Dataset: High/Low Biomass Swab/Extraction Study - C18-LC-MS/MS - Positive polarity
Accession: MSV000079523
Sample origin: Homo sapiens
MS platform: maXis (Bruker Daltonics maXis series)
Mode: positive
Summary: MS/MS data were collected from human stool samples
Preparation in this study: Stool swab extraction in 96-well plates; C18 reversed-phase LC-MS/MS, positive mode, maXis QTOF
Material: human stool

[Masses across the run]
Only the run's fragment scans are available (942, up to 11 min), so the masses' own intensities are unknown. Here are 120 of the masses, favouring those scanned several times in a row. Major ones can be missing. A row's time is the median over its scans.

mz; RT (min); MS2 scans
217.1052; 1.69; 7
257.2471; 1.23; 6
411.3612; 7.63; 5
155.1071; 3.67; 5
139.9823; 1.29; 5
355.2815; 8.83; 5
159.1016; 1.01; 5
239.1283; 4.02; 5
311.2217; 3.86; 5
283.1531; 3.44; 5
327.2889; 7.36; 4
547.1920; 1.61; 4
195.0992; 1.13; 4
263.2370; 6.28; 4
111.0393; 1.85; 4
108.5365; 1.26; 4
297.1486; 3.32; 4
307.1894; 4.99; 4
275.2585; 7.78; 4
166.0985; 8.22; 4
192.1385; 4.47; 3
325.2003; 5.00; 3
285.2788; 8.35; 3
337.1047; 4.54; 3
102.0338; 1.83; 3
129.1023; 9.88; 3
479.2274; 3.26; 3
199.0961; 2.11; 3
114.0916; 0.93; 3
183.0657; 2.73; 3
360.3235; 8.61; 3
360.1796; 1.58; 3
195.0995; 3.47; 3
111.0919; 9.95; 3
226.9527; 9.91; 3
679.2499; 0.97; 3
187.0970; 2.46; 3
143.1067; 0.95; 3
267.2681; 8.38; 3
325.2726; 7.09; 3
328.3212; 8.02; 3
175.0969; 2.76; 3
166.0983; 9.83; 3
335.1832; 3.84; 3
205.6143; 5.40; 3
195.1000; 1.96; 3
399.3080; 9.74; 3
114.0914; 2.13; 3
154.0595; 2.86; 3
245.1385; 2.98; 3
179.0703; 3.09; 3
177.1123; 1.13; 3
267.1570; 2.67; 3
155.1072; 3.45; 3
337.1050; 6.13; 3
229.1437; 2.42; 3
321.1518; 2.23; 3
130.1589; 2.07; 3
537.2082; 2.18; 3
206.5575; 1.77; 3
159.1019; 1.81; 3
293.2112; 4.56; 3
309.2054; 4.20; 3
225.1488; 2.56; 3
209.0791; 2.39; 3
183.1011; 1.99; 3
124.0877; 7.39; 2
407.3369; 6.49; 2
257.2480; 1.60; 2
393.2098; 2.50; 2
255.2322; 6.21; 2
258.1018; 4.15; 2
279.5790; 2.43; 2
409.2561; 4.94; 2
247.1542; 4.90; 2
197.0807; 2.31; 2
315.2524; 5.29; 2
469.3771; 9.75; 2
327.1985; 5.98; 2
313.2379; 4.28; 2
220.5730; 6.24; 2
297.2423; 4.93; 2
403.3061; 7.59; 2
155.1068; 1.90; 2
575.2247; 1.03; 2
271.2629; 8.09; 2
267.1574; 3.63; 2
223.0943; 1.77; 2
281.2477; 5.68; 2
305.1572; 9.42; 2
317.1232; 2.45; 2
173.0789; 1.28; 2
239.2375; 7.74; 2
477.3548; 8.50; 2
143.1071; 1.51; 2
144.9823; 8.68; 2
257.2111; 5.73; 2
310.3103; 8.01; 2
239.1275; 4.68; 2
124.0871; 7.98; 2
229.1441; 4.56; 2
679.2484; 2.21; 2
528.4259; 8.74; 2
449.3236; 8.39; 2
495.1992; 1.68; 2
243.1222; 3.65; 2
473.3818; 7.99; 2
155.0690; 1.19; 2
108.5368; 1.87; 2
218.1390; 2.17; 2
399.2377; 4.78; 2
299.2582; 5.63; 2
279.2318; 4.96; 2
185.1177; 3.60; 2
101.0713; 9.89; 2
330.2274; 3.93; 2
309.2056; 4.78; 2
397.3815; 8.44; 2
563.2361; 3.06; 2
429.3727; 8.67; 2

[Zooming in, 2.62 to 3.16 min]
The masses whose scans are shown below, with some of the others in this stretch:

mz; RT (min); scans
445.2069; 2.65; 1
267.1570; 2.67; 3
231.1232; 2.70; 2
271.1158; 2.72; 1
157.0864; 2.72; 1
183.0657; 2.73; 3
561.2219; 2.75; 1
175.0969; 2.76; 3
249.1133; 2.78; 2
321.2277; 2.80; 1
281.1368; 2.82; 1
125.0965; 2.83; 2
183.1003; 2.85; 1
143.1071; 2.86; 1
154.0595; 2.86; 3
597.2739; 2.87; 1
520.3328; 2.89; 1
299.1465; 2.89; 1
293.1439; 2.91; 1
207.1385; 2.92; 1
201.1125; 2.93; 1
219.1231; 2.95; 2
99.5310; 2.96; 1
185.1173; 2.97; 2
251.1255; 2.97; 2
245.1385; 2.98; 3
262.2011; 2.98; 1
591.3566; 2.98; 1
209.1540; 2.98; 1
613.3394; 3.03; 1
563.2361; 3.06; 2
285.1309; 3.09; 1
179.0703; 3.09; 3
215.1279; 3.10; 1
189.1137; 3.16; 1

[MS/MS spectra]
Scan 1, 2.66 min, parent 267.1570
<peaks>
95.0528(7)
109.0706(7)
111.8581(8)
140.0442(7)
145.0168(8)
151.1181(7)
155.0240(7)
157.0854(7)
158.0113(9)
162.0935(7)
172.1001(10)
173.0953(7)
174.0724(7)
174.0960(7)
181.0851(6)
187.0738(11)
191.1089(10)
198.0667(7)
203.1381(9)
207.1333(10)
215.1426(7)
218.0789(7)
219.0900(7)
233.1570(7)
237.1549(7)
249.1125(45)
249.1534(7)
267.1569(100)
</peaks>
Fragments with one fitting formula: 140.0442 C5H6N3O2+. Formula: undetermined. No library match.

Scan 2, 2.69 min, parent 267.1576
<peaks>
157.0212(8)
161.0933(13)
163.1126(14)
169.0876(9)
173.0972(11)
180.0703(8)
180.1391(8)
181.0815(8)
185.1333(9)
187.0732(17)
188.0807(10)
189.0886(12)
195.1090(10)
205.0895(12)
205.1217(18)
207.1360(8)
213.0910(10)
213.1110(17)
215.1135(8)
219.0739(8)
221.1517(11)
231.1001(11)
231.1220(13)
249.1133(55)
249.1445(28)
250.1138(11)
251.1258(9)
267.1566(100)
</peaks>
Mass differences fit CH2O2 to 221.1517, C2H4O2 to 207.1360. Formula: undetermined. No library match.

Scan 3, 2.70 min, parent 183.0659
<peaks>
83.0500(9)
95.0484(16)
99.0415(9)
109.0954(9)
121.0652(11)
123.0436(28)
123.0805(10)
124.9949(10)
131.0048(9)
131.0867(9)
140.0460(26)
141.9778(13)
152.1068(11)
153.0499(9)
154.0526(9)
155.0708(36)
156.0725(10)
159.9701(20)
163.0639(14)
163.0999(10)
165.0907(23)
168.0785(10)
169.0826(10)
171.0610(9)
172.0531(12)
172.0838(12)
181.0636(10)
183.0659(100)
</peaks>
Composition C9H11O4+; not identified further.

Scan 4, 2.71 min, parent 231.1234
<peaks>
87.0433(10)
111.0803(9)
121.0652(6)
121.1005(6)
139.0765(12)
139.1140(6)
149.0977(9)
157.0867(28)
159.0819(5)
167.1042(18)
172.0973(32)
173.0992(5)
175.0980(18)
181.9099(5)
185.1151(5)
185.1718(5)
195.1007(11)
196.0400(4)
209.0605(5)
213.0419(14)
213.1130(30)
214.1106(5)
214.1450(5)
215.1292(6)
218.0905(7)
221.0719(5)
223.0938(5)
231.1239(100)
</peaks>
Tentative composition C11H19O5+.

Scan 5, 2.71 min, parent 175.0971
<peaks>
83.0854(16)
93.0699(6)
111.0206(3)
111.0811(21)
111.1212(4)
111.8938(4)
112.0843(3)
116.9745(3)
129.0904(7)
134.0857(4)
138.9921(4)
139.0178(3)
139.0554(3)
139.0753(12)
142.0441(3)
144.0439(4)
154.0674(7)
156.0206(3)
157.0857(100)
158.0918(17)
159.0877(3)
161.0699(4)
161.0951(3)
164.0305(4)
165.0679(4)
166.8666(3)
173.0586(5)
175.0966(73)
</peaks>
[M+H]+ of C8H14O4, probably Suberic acid, O=C(O)CCCCCCC(=O)O. Confidence 0.73. Class: Fatty Acyls. This scan alone may not settle the call.
Peak formulas, by exact mass:
  83.0854 C6H11+ (loss of C2H4O4)
  93.0699 C7H9+
  111.0811 C7H11O+ (loss of CH2O2 + H2O)
  129.0904 C7H13O2+ (loss of CH2O2)
  139.0753 C8H11O2+ (loss of 2 H2O)
  157.0857 C8H13O3+ (loss of H2O)
  175.0966 C8H15O4+ (precursor)
Chance of each structure for C8H14O4 [M+H]+:
  Suberic acid, O=C(O)CCCCCCC(=O)O 73%
  other 27%

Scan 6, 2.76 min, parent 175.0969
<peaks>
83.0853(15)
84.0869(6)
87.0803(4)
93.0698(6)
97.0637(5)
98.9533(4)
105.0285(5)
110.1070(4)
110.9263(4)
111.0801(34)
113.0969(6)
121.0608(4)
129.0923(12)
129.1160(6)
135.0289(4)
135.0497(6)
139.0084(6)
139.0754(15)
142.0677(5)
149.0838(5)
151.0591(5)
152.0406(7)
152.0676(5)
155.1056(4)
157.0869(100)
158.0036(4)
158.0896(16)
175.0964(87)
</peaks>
[M+H]+ of C8H14O4; a weak lead is Suberic acid, O=C(O)CCCCCCC(=O)O or something close to it. Confidence 0.53.
Peak formulas, by exact mass:
  83.0853 C6H11+ (loss of C2H4O4)
  93.0698 C7H9+
  97.0637 C6H9O+ (loss of C2H6O3)
  111.0801 C7H11O+ (loss of CH2O2 + H2O)
  113.0969 C7H13O+ (loss of CH2O3)
  129.0923 C7H13O2+ (loss of CH2O2)
  139.0754 C8H11O2+ (loss of 2 H2O)
  157.0869 C8H13O3+ (loss of H2O)
  175.0964 C8H15O4+ (precursor)
Chance of each structure for C8H14O4 [M+H]+:
  Suberic acid, O=C(O)CCCCCCC(=O)O 28%
  other 72%

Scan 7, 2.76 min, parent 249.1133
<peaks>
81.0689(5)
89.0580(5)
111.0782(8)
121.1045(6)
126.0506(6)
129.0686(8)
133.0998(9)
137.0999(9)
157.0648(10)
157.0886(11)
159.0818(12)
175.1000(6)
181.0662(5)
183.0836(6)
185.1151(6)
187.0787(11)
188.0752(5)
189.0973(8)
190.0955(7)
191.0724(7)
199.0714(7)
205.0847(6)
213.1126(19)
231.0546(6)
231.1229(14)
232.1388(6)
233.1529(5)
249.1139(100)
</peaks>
Composition C14H17O4+; not identified further. This scan alone may not settle the call.

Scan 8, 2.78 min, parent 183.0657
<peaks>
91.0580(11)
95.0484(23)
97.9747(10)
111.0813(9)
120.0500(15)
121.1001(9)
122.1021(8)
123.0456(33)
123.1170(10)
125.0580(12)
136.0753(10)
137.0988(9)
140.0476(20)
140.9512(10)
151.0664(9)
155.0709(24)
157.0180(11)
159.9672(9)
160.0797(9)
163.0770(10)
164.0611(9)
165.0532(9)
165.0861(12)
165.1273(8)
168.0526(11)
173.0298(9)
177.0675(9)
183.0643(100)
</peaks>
Composition C9H11O4+; not identified further.

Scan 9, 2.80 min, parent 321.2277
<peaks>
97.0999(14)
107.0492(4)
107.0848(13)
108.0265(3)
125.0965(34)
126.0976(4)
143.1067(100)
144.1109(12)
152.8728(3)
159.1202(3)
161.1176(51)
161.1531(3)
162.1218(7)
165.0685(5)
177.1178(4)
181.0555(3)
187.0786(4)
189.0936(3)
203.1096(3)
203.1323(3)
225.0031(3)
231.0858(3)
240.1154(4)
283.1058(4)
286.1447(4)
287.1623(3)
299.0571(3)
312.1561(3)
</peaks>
Composition C16H33O6+; not identified further. Confidence 0.99.
Peak formulas, by exact mass:
  97.0999 C7H13+
  107.0848 C8H11+
  125.0965 C8H13O+
  143.1067 C8H15O2+
  161.1176 C8H17O3+

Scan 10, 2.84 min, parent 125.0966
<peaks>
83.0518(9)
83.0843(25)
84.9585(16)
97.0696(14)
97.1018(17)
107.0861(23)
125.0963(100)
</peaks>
Tentative composition C8H13O+. This scan alone may not settle the call. Confidence 0.85.
Peak formulas, by exact mass:
  83.0843 C6H11+ (loss of C2H2O)
  97.1018 C7H13+ (loss of CO)
  107.0861 C8H11+ (loss of H2O)
  125.0963 C8H13O+ (precursor)

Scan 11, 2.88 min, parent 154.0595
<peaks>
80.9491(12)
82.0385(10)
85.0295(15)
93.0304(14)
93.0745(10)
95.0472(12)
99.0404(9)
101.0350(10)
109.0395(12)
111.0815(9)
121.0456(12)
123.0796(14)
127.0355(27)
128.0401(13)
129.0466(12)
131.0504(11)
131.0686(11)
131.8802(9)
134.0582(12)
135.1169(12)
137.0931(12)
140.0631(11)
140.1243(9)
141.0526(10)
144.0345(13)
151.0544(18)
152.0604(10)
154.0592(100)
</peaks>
Fragments with one fitting formula: 85.0295 C4H5O2+, 82.0385 C3H4N3+. Formula: undetermined. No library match.

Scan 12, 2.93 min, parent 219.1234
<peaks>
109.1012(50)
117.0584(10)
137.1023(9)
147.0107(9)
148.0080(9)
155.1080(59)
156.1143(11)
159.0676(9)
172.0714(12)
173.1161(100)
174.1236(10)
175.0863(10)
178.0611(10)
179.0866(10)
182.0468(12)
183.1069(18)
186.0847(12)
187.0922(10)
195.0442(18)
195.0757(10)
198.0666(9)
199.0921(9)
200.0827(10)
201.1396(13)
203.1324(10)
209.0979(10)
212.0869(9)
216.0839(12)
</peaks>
Tentative composition C10H19O5+. Confidence 0.87.
Peak formulas, by exact mass:
  109.1012 C8H13+
  155.1080 C9H15O2+ (loss of CH2O2 + H2O)
  173.1161 C9H17O3+ (loss of CH2O2)

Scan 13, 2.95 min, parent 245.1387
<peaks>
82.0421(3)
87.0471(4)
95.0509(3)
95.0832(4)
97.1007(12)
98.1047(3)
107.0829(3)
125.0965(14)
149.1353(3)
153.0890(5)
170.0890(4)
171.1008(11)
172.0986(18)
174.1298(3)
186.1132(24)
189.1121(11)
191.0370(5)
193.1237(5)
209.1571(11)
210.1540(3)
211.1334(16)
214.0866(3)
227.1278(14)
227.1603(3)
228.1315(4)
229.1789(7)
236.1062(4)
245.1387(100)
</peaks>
Tentative composition C12H21O5+. This scan alone may not settle the call.

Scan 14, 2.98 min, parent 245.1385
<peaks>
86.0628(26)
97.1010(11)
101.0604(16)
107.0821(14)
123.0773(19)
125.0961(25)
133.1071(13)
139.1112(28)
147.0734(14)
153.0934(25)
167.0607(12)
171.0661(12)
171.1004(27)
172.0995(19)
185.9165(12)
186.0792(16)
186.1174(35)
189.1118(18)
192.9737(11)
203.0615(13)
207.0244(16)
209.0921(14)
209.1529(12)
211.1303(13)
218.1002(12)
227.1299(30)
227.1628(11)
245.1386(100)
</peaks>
Tentative composition C12H21O5+. Some main peaks are unassigned, so the spectrum may be mixed.

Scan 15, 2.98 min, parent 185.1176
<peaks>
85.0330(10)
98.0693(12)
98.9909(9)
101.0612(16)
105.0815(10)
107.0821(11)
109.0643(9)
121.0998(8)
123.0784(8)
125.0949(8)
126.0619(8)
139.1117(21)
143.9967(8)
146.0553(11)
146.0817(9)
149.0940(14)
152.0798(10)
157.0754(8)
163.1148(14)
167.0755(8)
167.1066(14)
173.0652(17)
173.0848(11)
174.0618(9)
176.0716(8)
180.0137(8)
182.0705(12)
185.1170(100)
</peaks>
Composition C10H17O3+; not identified further.

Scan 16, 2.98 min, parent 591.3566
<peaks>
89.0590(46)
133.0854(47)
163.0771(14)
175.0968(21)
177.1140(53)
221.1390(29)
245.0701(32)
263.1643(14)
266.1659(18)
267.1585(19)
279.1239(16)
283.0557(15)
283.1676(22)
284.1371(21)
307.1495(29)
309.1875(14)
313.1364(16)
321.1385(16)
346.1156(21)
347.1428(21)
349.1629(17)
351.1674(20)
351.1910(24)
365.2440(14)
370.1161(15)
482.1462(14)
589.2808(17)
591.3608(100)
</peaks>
Tentative composition C26H55O14+. This scan alone may not settle the call.

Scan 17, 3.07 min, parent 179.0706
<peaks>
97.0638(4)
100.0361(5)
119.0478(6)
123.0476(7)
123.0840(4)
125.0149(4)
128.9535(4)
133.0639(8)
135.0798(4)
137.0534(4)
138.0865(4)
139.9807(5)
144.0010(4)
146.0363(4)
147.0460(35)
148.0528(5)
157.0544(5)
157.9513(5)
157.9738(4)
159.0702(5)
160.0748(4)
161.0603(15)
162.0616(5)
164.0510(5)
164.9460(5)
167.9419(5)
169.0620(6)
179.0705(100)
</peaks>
Likely formula C10H10O3 ([M+H]+, ion C10H11O3+).

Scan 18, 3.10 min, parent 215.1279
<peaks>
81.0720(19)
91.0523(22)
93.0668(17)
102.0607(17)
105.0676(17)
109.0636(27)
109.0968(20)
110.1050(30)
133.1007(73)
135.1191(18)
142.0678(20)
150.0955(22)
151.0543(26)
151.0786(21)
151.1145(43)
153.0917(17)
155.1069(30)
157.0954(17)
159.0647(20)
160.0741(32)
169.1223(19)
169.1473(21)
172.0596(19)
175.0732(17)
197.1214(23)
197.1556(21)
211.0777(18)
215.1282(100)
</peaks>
Composition C11H19O4+; not identified further. Some main peaks are unassigned, so the spectrum may be mixed.

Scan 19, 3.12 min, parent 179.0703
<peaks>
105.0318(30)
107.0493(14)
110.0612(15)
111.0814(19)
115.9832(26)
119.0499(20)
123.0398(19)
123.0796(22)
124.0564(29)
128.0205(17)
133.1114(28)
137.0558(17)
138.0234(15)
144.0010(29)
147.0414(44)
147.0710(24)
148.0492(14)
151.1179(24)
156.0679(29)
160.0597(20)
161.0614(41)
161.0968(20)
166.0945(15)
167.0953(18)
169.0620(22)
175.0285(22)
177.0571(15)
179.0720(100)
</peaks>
Tentative composition C10H11O3+. Some main peaks are unassigned, so the spectrum may be mixed.

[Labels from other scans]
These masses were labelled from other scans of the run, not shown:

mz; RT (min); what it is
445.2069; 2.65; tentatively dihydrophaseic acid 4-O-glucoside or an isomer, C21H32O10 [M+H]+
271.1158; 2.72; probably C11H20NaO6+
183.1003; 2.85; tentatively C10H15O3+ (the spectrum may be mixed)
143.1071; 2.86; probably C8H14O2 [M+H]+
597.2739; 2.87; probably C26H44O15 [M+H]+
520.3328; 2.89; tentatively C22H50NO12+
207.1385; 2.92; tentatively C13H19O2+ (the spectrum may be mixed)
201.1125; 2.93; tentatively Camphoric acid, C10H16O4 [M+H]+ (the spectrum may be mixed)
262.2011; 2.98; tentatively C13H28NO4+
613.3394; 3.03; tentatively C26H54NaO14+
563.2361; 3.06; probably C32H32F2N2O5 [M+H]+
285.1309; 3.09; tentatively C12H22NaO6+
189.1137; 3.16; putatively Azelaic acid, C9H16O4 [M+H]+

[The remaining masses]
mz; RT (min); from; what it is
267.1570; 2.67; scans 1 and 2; unassigned
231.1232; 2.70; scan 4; tentatively C11H19O5+
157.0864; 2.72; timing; probably [M+H-H2O]+ of the molecule that gives 175.0969 (likely Suberic acid)
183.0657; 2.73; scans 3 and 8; probably C9H11O4+
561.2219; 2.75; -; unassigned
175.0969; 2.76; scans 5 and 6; likely Suberic acid, C8H14O4 [M+H]+
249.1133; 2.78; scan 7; probably C14H17O4+
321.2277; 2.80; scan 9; C16H33O6+
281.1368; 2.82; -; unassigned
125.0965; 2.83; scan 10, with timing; probably [M+H-H2O]+ of the molecule that gives 143.1071 (C8H14O2)
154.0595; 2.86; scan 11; unassigned
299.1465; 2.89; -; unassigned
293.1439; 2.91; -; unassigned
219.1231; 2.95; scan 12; tentatively C10H19O5+
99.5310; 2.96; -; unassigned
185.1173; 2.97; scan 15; probably C10H17O3+
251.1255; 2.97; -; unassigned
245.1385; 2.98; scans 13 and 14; tentatively C12H21O5+
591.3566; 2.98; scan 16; tentatively C26H55O14+
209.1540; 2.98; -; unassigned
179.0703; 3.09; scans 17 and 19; probably C10H10O3 [M+H]+
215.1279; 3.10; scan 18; probably C11H19O4+ (the spectrum may be mixed)

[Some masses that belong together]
- At 2.76 min, 2 masses probably come from one molecule, likely Suberic acid (C8H14O4): 175.0969 [M+H]+ and 157.0864 [M+H-H2O]+.
- At 2.86 min, 2 masses probably come from one molecule, C8H14O2: 143.1071 [M+H]+ and 125.0965 [M+H-H2O]+.